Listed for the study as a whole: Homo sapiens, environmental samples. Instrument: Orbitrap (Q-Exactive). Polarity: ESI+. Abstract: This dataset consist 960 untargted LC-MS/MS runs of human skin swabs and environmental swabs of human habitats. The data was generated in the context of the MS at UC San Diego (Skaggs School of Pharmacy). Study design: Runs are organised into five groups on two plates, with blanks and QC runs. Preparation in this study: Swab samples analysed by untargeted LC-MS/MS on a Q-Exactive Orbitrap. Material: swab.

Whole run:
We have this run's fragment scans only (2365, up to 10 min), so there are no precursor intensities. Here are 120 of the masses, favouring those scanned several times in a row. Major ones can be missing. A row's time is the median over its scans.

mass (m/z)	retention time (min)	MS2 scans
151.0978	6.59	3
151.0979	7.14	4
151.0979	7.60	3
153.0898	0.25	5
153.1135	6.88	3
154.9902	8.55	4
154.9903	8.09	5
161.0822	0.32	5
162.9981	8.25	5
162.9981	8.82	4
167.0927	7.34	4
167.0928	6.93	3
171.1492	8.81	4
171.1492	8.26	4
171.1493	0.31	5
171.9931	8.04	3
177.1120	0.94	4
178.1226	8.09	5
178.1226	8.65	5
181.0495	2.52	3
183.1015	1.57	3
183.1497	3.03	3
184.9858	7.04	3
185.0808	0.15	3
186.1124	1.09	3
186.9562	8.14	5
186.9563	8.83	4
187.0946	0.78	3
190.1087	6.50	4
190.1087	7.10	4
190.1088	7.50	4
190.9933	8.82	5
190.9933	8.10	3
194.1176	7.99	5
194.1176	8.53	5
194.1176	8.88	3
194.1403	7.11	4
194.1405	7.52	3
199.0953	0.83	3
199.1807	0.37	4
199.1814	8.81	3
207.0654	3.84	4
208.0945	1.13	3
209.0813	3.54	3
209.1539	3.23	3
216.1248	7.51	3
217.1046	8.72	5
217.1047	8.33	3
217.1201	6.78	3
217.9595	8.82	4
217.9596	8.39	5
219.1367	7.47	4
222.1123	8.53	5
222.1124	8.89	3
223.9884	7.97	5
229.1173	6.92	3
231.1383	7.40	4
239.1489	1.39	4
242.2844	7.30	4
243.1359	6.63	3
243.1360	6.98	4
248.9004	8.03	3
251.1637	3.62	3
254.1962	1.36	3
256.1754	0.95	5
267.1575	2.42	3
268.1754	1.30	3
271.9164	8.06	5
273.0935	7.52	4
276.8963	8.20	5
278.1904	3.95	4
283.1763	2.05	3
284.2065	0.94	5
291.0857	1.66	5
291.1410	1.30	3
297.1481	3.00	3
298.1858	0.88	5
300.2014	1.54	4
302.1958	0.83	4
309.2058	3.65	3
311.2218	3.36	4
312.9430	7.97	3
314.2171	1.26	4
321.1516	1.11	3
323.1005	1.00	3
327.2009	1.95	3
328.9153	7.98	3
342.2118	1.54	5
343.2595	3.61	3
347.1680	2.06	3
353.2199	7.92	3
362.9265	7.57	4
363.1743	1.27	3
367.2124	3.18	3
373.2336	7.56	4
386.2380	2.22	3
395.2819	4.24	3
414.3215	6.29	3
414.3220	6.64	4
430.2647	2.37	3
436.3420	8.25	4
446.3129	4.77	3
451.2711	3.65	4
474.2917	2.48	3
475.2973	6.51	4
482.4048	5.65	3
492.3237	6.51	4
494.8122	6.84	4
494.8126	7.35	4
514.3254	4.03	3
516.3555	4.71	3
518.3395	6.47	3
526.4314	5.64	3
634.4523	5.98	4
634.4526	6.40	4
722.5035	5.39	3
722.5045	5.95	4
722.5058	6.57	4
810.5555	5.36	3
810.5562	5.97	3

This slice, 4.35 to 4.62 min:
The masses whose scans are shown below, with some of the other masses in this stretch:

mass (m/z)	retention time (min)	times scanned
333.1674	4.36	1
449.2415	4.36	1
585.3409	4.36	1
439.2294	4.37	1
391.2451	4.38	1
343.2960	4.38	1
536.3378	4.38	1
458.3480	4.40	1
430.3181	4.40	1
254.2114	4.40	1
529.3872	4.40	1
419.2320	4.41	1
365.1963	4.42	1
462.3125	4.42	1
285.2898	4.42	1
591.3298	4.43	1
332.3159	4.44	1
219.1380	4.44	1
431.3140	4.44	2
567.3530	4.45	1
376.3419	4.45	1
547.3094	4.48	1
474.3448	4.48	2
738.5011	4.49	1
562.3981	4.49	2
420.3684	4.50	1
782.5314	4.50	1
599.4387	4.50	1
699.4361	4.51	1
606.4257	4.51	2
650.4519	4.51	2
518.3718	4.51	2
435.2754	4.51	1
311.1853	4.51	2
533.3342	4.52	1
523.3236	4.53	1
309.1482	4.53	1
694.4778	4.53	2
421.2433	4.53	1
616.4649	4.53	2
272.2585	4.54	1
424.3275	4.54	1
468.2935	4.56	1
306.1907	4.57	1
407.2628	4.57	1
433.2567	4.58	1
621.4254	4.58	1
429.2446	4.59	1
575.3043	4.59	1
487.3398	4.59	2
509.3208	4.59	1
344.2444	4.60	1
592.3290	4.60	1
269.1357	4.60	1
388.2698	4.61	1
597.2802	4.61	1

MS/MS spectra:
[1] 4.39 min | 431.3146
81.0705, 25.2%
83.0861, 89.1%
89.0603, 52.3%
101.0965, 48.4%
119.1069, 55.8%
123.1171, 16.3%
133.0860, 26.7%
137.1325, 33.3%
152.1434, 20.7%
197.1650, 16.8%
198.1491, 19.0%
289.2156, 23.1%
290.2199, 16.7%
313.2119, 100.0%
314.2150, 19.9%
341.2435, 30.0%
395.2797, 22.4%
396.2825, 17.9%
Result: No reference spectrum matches. No confident formula. By mass alone: 152.1434 C10H18N+, 137.1325 C10H17+, 123.1171 C9H15+, 119.1069 C6H15O2+, 101.0965 C6H13O+, 89.0603 C4H9O2+, 83.0861 C6H11+, 81.0705 C6H9+. Commonly read as 89.0603 (polyethylene glycol unit), though other structures fit.

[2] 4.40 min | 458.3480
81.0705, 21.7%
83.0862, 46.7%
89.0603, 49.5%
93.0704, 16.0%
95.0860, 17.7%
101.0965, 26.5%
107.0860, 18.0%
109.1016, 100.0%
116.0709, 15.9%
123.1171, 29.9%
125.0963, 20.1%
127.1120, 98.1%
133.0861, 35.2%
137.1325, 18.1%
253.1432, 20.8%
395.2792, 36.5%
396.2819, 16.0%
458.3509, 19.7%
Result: Best ion formula, uncertain: C25H48NO6+. Estimated probability 0.58.
Annotated peaks:
- m/z 458.3509 precursor
- m/z 395.2792 C23H39O5+
- m/z 137.1325 C10H17+
- m/z 127.1120 C8H15O+
- m/z 125.0963 C8H13O+
- m/z 123.1171 C9H15+
- m/z 116.0709 C5H10NO2+
- m/z 109.1016 C8H13+
- m/z 107.0860 C8H11+
- m/z 101.0965 C6H13O+
- m/z 95.0860 C7H11+
- m/z 93.0704 C7H9+
- m/z 83.0862 C6H11+
- m/z 81.0705 C6H9+

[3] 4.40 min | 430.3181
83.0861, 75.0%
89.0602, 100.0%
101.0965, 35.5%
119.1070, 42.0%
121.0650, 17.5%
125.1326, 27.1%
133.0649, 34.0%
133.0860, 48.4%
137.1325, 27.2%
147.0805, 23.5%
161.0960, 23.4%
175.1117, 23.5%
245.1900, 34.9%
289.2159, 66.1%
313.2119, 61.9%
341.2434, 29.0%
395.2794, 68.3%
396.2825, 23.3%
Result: Best ion formula, uncertain: C23H44NO6+. This scan alone may not settle the call. Estimated probability 0.54.
Annotated peaks:
- m/z 395.2794 C23H39O5+ (loss of H2O + NH3)
- m/z 175.1117 C12H15O+
- m/z 161.0960 C11H13O+
- m/z 147.0805 C10H11O+
- m/z 137.1325 C10H17+
- m/z 133.0649 C9H9O+
- m/z 125.1326 C9H17+
- m/z 121.0650 C8H9O+
- m/z 119.1070 C6H15O2+
- m/z 101.0965 C6H13O+
- m/z 83.0861 C6H11+

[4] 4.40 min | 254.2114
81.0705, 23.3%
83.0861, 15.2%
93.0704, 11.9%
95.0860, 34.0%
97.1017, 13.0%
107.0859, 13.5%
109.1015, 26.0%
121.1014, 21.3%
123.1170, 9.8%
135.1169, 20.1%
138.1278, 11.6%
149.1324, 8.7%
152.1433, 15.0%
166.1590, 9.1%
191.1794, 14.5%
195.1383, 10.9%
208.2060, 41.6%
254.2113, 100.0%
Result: Ion formula C15H28NO2+; adduct and structure open. Estimated probability 0.99.
Annotated peaks:
- m/z 254.2113 precursor
- m/z 208.2060 C14H26N+ (loss of CH2O2)
- m/z 195.1383 C12H19O2+ (loss of C3H9N)
- m/z 191.1794 C14H23+ (loss of CH5NO2)
- m/z 166.1590 C11H20N+ (loss of C4H8O2)
- m/z 152.1433 C10H18N+ (loss of C5H10O2)
- m/z 149.1324 C11H17+ (loss of C4H11NO2)
- m/z 138.1278 C9H16N+ (loss of C6H12O2)
- m/z 135.1169 C10H15+ (loss of C5H13NO2)
- m/z 123.1170 C9H15+ (loss of C6H13NO2)
- m/z 121.1014 C9H13+ (loss of C6H15NO2)
- m/z 109.1015 C8H13+ (loss of C7H15NO2)
- m/z 107.0859 C8H11+ (loss of C7H17NO2)
- m/z 97.1017 C7H13+ (loss of C8H15NO2)
- m/z 95.0860 C7H11+ (loss of C8H17NO2)
- m/z 93.0704 C7H9+ (loss of C8H19NO2)
- m/z 83.0861 C6H11+ (loss of C9H17NO2)
- m/z 81.0705 C6H9+ (loss of C9H19NO2)

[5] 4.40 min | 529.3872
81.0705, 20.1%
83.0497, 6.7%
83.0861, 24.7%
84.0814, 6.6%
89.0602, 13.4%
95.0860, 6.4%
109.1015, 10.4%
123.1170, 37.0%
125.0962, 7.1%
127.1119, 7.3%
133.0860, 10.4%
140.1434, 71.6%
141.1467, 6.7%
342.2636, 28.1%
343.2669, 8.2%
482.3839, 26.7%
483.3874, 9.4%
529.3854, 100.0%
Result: Best ion formula, uncertain: C28H53N2O7+. This scan alone may not settle the call. Estimated probability 0.54.
Annotated peaks:
- m/z 529.3854 precursor
- m/z 342.2636 C19H36NO4+ (loss of C9H17NO3)
- m/z 140.1434 C9H18N+
- m/z 127.1119 C8H15O+
- m/z 125.0962 C8H13O+
- m/z 123.1170 C9H15+
- m/z 109.1015 C8H13+
- m/z 95.0860 C7H11+
- m/z 84.0814 C5H10N+
- m/z 83.0861 C6H11+
- m/z 83.0497 C5H7O+
- m/z 81.0705 C6H9+

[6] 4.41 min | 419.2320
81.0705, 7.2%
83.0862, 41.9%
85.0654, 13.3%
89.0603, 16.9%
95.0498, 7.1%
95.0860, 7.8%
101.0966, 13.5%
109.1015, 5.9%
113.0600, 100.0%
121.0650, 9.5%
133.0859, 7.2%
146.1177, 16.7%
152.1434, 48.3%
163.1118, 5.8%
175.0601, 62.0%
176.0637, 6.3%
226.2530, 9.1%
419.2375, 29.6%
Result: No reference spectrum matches. Tentative formulas, best first: C18H35N4O5S+, score 0.23. By mass alone: 163.1118 C11H15O+, 152.1434 C10H18N+, 146.1177 C7H16NO2+, 121.0650 C8H9O+, 113.0600 C6H9O2+, 109.1015 C8H13+, 101.0966 C6H13O+, 95.0860 C7H11+, 95.0498 C6H7O+, 89.0603 C4H9O2+, 85.0654 C5H9O+, 83.0862 C6H11+, 81.0705 C6H9+. Commonly read as 89.0603 (polyethylene glycol unit), though other structures fit.

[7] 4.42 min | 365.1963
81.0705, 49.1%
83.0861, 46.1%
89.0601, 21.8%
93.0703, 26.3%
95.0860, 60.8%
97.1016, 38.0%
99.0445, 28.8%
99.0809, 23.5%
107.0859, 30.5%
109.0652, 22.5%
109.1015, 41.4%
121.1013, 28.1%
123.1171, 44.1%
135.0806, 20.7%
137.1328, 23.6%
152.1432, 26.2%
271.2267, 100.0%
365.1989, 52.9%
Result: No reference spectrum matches. No confident formula. By mass alone: 152.1432 C10H18N+, 137.1328 C10H17+, 135.0806 C9H11O+, 123.1171 C9H15+, 121.1013 C9H13+, 109.1015 C8H13+, 109.0652 C7H9O+, 107.0859 C8H11+, 99.0809 C6H11O+, 99.0445 C5H7O2+, 97.1016 C7H13+, 95.0860 C7H11+, 93.0703 C7H9+, 89.0601 C4H9O2+, 83.0861 C6H11+, 81.0705 C6H9+. Commonly read as 89.0601 (polyethylene glycol unit), though other structures fit.

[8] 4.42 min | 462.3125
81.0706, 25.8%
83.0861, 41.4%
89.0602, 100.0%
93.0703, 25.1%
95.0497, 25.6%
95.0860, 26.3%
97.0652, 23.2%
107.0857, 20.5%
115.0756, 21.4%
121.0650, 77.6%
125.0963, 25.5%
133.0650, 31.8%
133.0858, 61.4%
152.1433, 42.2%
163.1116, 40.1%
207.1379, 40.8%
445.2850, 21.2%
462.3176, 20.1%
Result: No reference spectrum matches. No confident formula. By mass alone: 152.1433 C10H18N+, 125.0963 C8H13O+, 121.0650 C8H9O+, 115.0756 C6H11O2+, 107.0857 C8H11+, 97.0652 C6H9O+, 95.0860 C7H11+, 95.0497 C6H7O+, 93.0703 C7H9+, 89.0602 C4H9O2+, 83.0861 C6H11+, 81.0706 C6H9+. Commonly read as 89.0602 (polyethylene glycol unit), though other structures fit.

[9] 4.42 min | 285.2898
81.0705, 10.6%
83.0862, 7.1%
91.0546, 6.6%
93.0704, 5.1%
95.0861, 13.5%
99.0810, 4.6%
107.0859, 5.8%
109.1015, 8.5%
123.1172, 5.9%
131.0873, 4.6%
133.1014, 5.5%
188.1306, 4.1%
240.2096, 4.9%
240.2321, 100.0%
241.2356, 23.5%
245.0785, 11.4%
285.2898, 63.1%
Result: [M+H]+ of C17H36N2O; a weak lead is N-[3-(Dimethylamino)propyl]dodecanamide, CCCCCCCCCCCC(=O)NCCCN(C)C or something close to it. This scan alone may not settle the call. Estimated probability 0.53.
Annotated peaks:
- m/z 285.2898 precursor
- m/z 240.2321 C15H30NO+ (loss of C2H7N)
- m/z 123.1172 C9H15+
- m/z 109.1015 C8H13+
- m/z 107.0859 C8H11+
- m/z 99.0810 C6H11O+ (loss of C11H26N2)
- m/z 95.0861 C7H11+
- m/z 93.0704 C7H9+
- m/z 91.0546 C7H7+
- m/z 83.0862 C6H11+
- m/z 81.0705 C6H9+

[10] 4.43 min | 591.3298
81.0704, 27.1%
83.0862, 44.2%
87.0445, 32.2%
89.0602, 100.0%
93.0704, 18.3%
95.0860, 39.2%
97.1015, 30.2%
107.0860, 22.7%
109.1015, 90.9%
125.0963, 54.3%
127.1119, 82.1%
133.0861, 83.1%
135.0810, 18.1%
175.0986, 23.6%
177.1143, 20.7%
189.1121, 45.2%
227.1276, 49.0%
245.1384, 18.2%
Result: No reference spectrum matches. No confident formula. By mass alone: 135.0810 C9H11O+, 127.1119 C8H15O+, 125.0963 C8H13O+, 109.1015 C8H13+, 107.0860 C8H11+, 97.1015 C7H13+, 95.0860 C7H11+, 93.0704 C7H9+, 89.0602 C4H9O2+, 87.0445 C4H7O2+, 83.0862 C6H11+, 81.0704 C6H9+. Commonly read as 89.0602 (polyethylene glycol unit), though other structures fit.

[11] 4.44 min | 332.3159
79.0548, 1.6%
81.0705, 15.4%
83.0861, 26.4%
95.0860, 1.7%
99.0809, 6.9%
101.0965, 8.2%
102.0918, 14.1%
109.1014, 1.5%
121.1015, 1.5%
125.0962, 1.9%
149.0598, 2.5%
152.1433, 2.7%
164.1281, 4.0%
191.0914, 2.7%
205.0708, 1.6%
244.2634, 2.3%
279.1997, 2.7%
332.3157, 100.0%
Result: Ion formula C19H42NO3+; adduct and structure open. Estimated probability 0.98.
Annotated peaks:
- m/z 332.3157 precursor
- m/z 244.2634 C15H34NO+ (loss of C4H8O2)
- m/z 164.1281 C7H18NO3+ (loss of C12H24)
- m/z 152.1433 C10H18N+
- m/z 125.0962 C8H13O+
- m/z 121.1015 C9H13+
- m/z 109.1014 C8H13+
- m/z 102.0918 C5H12NO+
- m/z 101.0965 C6H13O+
- m/z 99.0809 C6H11O+
- m/z 95.0860 C7H11+
- m/z 83.0861 C6H11+
- m/z 81.0705 C6H9+
- m/z 79.0548 C6H7+

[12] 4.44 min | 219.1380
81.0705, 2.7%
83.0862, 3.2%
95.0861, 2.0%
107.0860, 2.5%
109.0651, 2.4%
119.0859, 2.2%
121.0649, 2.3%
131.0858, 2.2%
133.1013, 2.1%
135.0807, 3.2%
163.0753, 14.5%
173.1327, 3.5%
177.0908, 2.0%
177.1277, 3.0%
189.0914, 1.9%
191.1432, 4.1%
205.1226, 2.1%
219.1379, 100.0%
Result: Ion formula C14H19O2+; adduct and structure open. Estimated probability 0.99.
Annotated peaks:
- m/z 219.1379 precursor
- m/z 205.1226 C13H17O2+ (loss of CH2)
- m/z 191.1432 C13H19O+ (loss of CO)
- m/z 189.0914 C12H13O2+ (loss of C2H6)
- m/z 177.1277 C12H17O+ (loss of C2H2O)
- m/z 177.0908 C11H13O2+ (loss of C3H6)
- m/z 173.1327 C13H17+ (loss of CH2O2)
- m/z 163.0753 C10H11O2+ (loss of C4H8)
- m/z 135.0807 C9H11O+ (loss of C5H8O)
- m/z 131.0858 C10H11+ (loss of C4H8O2)
- m/z 121.0649 C8H9O+ (loss of C6H10O)
- m/z 119.0859 C9H11+ (loss of C5H8O2)
- m/z 109.0651 C7H9O+ (loss of C7H10O)
- m/z 107.0860 C8H11+ (loss of C6H8O2)
- m/z 95.0861 C7H11+ (loss of C7H8O2)
- m/z 83.0862 C6H11+ (loss of C8H8O2)
- m/z 81.0705 C6H9+ (loss of C8H10O2)

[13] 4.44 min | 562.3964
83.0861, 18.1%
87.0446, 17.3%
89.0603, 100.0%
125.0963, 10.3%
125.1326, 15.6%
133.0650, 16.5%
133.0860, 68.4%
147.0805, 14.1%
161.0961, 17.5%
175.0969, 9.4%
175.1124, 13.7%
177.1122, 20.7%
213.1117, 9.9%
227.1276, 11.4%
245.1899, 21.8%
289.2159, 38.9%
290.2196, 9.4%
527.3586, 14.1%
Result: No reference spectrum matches. Tentative formulas, best first: C29H56NO9+, score 0.19. Losses from the precursor: H2O + NH3 to 527.3586. By mass alone: 125.1326 C9H17+, 125.0963 C8H13O+, 89.0603 C4H9O2+, 87.0446 C4H7O2+, 83.0861 C6H11+. Commonly read as 89.0603 (polyethylene glycol unit), though other structures fit.

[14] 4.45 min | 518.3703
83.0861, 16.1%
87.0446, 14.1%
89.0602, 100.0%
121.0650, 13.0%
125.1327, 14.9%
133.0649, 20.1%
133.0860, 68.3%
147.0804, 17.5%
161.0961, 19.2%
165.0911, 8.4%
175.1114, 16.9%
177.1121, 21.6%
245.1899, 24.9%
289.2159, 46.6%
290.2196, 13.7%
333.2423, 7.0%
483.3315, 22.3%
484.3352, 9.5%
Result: Ion C27H52NO8+, likely [M+NH4]+ of C27H48O8; structure open. Estimated probability 0.96.
Annotated peaks:
- m/z 483.3315 C27H47O7+ (loss of H2O + NH3)
- m/z 245.1899 C17H25O+
- m/z 175.1114 C12H15O+
- m/z 165.0911 C10H13O2+
- m/z 161.0961 C11H13O+
- m/z 147.0804 C10H11O+
- m/z 133.0649 C9H9O+
- m/z 125.1327 C9H17+
- m/z 121.0650 C8H9O+
- m/z 87.0446 C4H7O2+
- m/z 83.0861 C6H11+

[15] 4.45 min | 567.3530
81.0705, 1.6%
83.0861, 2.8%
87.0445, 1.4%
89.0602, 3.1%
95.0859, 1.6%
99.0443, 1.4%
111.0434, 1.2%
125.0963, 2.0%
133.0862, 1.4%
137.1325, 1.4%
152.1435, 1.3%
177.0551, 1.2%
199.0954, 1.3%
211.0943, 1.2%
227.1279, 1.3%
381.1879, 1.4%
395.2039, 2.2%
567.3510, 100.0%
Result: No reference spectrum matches. No confident formula. By mass alone: 152.1435 C10H18N+, 137.1325 C10H17+, 125.0963 C8H13O+, 99.0443 C5H7O2+, 95.0859 C7H11+, 89.0602 C4H9O2+, 87.0445 C4H7O2+, 83.0861 C6H11+, 81.0705 C6H9+. Commonly read as 89.0602 (polyethylene glycol unit), though other structures fit.

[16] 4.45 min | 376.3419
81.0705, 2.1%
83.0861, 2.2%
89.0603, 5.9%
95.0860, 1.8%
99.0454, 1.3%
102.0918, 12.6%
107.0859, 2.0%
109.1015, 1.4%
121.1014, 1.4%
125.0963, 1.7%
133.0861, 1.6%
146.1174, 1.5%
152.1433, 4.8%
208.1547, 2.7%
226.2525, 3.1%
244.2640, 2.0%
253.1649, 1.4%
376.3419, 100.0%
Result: Ion formula C21H46NO4+; adduct and structure open. Estimated probability 0.98.
Annotated peaks:
- m/z 376.3419 precursor
- m/z 244.2640 C15H34NO+ (loss of C6H12O3)
- m/z 226.2525 C15H32N+ (loss of C6H14O4)
- m/z 208.1547 C9H22NO4+ (loss of C12H24)
- m/z 152.1433 C10H18N+
- m/z 146.1174 C7H16NO2+
- m/z 125.0963 C8H13O+
- m/z 121.1014 C9H13+
- m/z 109.1015 C8H13+
- m/z 107.0859 C8H11+
- m/z 102.0918 C5H12NO+
- m/z 95.0860 C7H11+
- m/z 83.0861 C6H11+
- m/z 81.0705 C6H9+

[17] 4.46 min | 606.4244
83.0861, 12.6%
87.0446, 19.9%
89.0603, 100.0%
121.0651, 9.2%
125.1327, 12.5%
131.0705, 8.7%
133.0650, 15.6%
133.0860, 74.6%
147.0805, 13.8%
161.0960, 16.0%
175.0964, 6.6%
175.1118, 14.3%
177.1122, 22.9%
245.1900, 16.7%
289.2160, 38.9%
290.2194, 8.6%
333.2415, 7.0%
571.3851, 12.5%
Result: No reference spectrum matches. No confident formula. By mass alone: 131.0705 C6H11O3+, 125.1327 C9H17+, 121.0651 C8H9O+, 89.0603 C4H9O2+, 87.0446 C4H7O2+, 83.0861 C6H11+. Commonly read as 89.0603 (polyethylene glycol unit), though other structures fit.

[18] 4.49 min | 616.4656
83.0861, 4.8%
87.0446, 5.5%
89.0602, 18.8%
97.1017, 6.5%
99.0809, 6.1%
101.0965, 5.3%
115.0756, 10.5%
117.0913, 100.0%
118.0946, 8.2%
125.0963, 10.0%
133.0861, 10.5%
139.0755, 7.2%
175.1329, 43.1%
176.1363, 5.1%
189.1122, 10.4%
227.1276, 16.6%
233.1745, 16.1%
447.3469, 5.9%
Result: Tentatively PPG (10), CC(O)COC(C)COC(C)COC(C)COC(C)COC(C)COC(C)COC(C)COC(C)COC(C)CO (C30H62O11, [M+NH4]+). Estimated probability 0.66.
Candidates for C30H62O11 [M+NH4]+, with the chance of each:
- PPG (10), CC(O)COC(C)COC(C)COC(C)COC(C)COC(C)COC(C)COC(C)COC(C)COC(C)CO, p=0.66
- CC(O)COC(C)COC(C)COC(C)COC(C)COCC(C)OCC(C)OCC(C)OCC(C)OCC(C)O, p=0.07
- other, p=0.27
Annotated peaks:
- m/z 233.1745 C12H25O4+
- m/z 227.1276 C12H19O4+
- m/z 189.1122 C9H17O4+
- m/z 175.1329 C9H19O3+
- m/z 139.0755 C8H11O2+
- m/z 125.0963 C8H13O+
- m/z 117.0913 C6H13O2+
- m/z 115.0756 C6H11O2+
- m/z 101.0965 C6H13O+
- m/z 99.0809 C6H11O+
- m/z 97.1017 C7H13+
- m/z 89.0602 C4H9O2+
- m/z 87.0446 C4H7O2+
- m/z 83.0861 C6H11+

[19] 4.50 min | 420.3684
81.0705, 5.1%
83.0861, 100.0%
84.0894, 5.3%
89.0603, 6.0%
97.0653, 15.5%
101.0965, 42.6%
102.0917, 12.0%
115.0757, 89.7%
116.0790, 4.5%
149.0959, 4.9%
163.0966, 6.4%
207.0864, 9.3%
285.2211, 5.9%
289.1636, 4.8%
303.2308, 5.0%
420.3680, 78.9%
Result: Best ion formula, uncertain: C23H50NO5+. Estimated probability 0.58.
Annotated peaks:
- m/z 420.3680 precursor
- m/z 163.0966 C7H15O4+
- m/z 149.0959 C10H13O+
- m/z 115.0757 C6H11O2+
- m/z 102.0917 C5H12NO+
- m/z 101.0965 C6H13O+
- m/z 97.0653 C6H9O+
- m/z 83.0861 C6H11+
- m/z 81.0705 C6H9+

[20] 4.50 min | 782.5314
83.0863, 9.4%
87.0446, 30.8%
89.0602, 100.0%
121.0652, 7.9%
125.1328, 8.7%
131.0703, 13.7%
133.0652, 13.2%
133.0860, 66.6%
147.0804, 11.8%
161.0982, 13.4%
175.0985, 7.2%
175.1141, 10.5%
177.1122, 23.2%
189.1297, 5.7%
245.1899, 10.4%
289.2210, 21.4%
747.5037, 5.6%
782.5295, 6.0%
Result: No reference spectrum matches. No confident formula. By mass alone: 131.0703 C6H11O3+, 125.1328 C9H17+, 121.0652 C8H9O+, 89.0602 C4H9O2+, 87.0446 C4H7O2+, 83.0863 C6H11+. Commonly read as 89.0602 (polyethylene glycol unit), though other structures fit.

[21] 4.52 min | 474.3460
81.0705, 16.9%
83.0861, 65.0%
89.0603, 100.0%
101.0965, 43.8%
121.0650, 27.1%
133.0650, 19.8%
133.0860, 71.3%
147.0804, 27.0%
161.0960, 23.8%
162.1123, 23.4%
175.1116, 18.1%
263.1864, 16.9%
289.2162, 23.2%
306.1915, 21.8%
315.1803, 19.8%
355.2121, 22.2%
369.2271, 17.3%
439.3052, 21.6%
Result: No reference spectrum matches. No confident formula. By mass alone: 121.0650 C8H9O+, 101.0965 C6H13O+, 89.0603 C4H9O2+, 83.0861 C6H11+, 81.0705 C6H9+. Commonly read as 89.0603 (polyethylene glycol unit), though other structures fit.

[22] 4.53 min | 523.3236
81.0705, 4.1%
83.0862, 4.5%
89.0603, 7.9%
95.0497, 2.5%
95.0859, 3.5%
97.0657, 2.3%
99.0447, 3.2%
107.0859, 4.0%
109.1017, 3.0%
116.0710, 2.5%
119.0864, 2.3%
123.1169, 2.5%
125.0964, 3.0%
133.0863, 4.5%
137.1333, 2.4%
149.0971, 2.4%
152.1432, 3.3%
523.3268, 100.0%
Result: Ion C27H48NaO8+, likely [M+Na]+ of C27H48O8; structure open. Another ion of the same compound would help confirm this. Estimated probability 0.72.
Annotated peaks:
- m/z 523.3268 precursor
- m/z 149.0971 C10H13O+
- m/z 137.1333 C10H17+
- m/z 125.0964 C8H13O+
- m/z 123.1169 C9H15+
- m/z 119.0864 C9H11+
- m/z 109.1017 C8H13+
- m/z 107.0859 C8H11+
- m/z 99.0447 C5H7O2+
- m/z 97.0657 C6H9O+
- m/z 95.0859 C7H11+
- m/z 95.0497 C6H7O+
- m/z 83.0862 C6H11+
- m/z 81.0705 C6H9+

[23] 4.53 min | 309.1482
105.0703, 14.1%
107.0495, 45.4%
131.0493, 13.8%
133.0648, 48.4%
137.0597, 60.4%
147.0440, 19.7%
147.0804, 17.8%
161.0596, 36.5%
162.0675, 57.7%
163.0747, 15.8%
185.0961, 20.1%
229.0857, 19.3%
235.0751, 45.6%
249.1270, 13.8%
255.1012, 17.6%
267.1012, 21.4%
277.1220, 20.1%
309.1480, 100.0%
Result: Ion formula C20H21O3+; adduct and structure open. Estimated probability 0.98.
Annotated peaks:
- m/z 309.1480 precursor
- m/z 277.1220 C19H17O2+ (loss of CH4O)
- m/z 267.1012 C17H15O3+ (loss of C3H6)
- m/z 255.1012 C16H15O3+ (loss of C4H6)
- m/z 249.1270 C18H17O+ (loss of C2H4O2)
- m/z 235.0751 C16H11O2+ (loss of C4H10O)
- m/z 229.0857 C14H13O3+ (loss of C6H8)
- m/z 185.0961 C13H13O+ (loss of C7H8O2)
- m/z 163.0747 C10H11O2+ (loss of C10H10O)
- m/z 162.0675 C10H10O2+•
- m/z 161.0596 C10H9O2+ (loss of C10H12O)
- m/z 147.0804 C10H11O+ (loss of C10H10O2)
- m/z 147.0440 C9H7O2+ (loss of C11H14O)
- m/z 137.0597 C8H9O2+ (loss of C12H12O)
- m/z 133.0648 C9H9O+ (loss of C11H12O2)
- m/z 131.0493 C9H7O+ (loss of C11H14O2)
- m/z 107.0495 C7H7O+
- m/z 105.0703 C8H9+

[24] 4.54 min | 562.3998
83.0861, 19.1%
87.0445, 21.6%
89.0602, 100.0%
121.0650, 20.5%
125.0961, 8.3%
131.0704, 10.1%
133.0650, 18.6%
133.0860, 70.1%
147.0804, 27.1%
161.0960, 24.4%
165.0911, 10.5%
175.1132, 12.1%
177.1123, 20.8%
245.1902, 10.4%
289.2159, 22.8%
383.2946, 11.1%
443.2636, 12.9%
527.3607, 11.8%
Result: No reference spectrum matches. No confident formula. By mass alone: 131.0704 C6H11O3+, 125.0961 C8H13O+, 121.0650 C8H9O+, 89.0602 C4H9O2+, 87.0445 C4H7O2+, 83.0861 C6H11+. Commonly read as 89.0602 (polyethylene glycol unit), though other structures fit.

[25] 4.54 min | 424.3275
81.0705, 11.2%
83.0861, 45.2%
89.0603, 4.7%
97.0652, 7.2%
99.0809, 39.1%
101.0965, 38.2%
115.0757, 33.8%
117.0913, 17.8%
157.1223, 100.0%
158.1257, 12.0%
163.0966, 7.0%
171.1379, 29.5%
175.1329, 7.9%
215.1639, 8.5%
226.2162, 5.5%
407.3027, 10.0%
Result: Ion C21H46NO7+, likely [M+NH4]+ of C21H42O7; structure open. Estimated probability 0.91.
Candidates for C21H42O7 [M+NH4]+, with the chance of each:
- C=CCOCC(C)OCC(C)OCC(C)OCC(C)OCC(C)OCC(C)O, p=0.17
- C=CCOCCCOCCCOCCCOCCCOCCCOCCCO (in silico), p=0.04
- other, p=0.79
Annotated peaks:
- m/z 407.3027 C21H43O7+ (loss of NH3)
- m/z 226.2162 C14H28NO+
- m/z 215.1639 C12H23O3+
- m/z 175.1329 C9H19O3+
- m/z 171.1379 C10H19O2+
- m/z 163.0966 C7H15O4+
- m/z 157.1223 C9H17O2+
- m/z 117.0913 C6H13O2+
- m/z 115.0757 C6H11O2+
- m/z 101.0965 C6H13O+
- m/z 99.0809 C6H11O+
- m/z 97.0652 C6H9O+
- m/z 89.0603 C4H9O2+
- m/z 83.0861 C6H11+
- m/z 81.0705 C6H9+

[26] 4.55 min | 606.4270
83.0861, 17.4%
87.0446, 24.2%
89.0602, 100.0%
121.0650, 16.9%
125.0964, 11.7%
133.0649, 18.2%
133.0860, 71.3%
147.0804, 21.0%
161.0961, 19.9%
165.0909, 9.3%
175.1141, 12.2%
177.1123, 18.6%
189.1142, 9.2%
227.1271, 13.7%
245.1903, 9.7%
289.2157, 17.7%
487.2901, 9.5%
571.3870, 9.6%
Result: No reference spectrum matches. No confident formula. By mass alone: 125.0964 C8H13O+, 121.0650 C8H9O+, 89.0602 C4H9O2+, 87.0446 C4H7O2+, 83.0861 C6H11+. Commonly read as 89.0602 (polyethylene glycol unit), though other structures fit.

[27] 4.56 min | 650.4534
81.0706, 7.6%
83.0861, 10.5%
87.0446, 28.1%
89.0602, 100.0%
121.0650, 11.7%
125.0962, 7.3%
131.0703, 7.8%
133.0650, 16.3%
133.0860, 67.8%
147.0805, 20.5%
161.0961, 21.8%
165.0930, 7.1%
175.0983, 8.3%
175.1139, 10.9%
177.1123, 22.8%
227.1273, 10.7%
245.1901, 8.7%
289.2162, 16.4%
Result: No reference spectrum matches. No confident formula. By mass alone: 131.0703 C6H11O3+, 125.0962 C8H13O+, 121.0650 C8H9O+, 89.0602 C4H9O2+, 87.0446 C4H7O2+, 83.0861 C6H11+, 81.0706 C6H9+. Commonly read as 89.0602 (polyethylene glycol unit), though other structures fit.

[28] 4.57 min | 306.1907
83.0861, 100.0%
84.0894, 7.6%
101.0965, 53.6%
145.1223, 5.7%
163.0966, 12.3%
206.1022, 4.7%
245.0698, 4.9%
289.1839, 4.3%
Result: Ion formula C14H28NO6+; adduct and structure open. Estimated probability 0.94.
Annotated peaks:
- m/z 206.1022 C8H16NO5+ (loss of C6H12O)
- m/z 163.0966 C7H15O4+ (loss of C7H13NO2)
- m/z 145.1223 C8H17O2+ (loss of C6H11NO4)
- m/z 101.0965 C6H13O+
- m/z 83.0861 C6H11+

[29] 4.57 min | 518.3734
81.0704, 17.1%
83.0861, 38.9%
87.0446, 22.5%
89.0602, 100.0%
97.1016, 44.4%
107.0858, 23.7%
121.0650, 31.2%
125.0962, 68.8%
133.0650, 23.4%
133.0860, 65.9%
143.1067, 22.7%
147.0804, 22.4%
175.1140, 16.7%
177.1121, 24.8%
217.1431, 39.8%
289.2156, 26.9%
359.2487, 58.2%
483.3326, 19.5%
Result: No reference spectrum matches. No confident formula. By mass alone: 143.1067 C8H15O2+, 125.0962 C8H13O+, 121.0650 C8H9O+, 107.0858 C8H11+, 97.1016 C7H13+, 89.0602 C4H9O2+, 87.0446 C4H7O2+, 83.0861 C6H11+, 81.0704 C6H9+. Commonly read as 89.0602 (polyethylene glycol unit), though other structures fit.

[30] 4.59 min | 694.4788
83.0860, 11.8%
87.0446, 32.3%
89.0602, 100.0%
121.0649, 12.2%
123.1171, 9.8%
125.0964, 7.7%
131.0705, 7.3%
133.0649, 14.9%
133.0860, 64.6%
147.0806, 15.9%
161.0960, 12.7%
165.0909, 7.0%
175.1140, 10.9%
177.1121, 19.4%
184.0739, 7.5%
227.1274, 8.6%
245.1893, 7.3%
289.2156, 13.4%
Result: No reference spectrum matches. No confident formula. By mass alone: 131.0705 C6H11O3+, 125.0964 C8H13O+, 123.1171 C9H15+, 121.0649 C8H9O+, 89.0602 C4H9O2+, 87.0446 C4H7O2+, 83.0860 C6H11+. Commonly read as 89.0602 (polyethylene glycol unit), though other structures fit.

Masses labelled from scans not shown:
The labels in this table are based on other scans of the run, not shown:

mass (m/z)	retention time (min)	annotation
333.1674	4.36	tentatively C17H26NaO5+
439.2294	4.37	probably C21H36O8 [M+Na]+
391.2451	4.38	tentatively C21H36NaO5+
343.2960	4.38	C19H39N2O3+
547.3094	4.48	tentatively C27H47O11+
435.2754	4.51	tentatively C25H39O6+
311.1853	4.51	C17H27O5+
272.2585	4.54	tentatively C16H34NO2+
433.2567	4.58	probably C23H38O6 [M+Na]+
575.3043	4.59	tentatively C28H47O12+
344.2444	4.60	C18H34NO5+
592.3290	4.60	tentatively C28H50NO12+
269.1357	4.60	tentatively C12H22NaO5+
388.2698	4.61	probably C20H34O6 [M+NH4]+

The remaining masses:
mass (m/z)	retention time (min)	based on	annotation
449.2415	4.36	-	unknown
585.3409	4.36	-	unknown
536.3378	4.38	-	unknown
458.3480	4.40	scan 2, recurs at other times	tentatively C25H48NO6+ (perhaps background, or a peak's tail)
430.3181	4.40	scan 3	tentatively C23H44NO6+, in a PEG-type series, so probably a contaminant
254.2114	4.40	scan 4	C15H28NO2+
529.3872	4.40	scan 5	tentatively C28H53N2O7+
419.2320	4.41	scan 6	unknown
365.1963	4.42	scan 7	unknown
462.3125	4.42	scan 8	unknown
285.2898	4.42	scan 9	tentatively N-[3-(Dimethylamino)propyl]dodecanamide or an isomer, C17H36N2O [M+H]+, usually a lab contaminant
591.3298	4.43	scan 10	unknown
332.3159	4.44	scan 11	C19H42NO3+
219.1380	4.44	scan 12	C14H19O2+
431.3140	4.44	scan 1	unknown
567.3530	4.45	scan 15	unknown
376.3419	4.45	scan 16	C21H46NO4+
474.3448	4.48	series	likely an ethoxylated polymer, one of a series with steps of C2H4O
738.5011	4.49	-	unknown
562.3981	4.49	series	likely an ethoxylated polymer, one of a series with steps of C2H4O
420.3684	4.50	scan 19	tentatively C23H50NO5+
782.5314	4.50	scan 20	unknown
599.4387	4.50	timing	probably [M+H]+ of the molecule that gives 616.4649 (tentatively PPG (10)), usually a lab contaminant
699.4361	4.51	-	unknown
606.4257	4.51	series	likely an ethoxylated polymer, one of a series with steps of C2H4O
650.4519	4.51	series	likely an ethoxylated polymer, one of a series with steps of C2H4O
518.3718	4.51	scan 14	probably C27H48O8 [M+NH4]+, in a PEG-type series, so probably a contaminant
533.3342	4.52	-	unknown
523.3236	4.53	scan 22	probably C27H48O8 [M+Na]+
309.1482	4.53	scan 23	C20H21O3+
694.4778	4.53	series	likely an ethoxylated polymer, one of a series with steps of C2H4O
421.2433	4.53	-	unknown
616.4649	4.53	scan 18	tentatively PPG (10), C30H62O11 [M+NH4]+, usually a lab contaminant
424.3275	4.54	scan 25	probably C21H42O7 [M+NH4]+
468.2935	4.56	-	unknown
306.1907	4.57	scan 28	C14H28NO6+
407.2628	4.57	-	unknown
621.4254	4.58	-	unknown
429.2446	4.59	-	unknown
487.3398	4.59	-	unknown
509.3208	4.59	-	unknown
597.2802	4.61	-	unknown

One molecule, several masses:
- At 4.53 min, 2 masses probably come from one molecule, tentatively PPG (10) (C30H62O11), usually a lab contaminant: 616.4649 [M+NH4]+ and 599.4387 [M+H]+.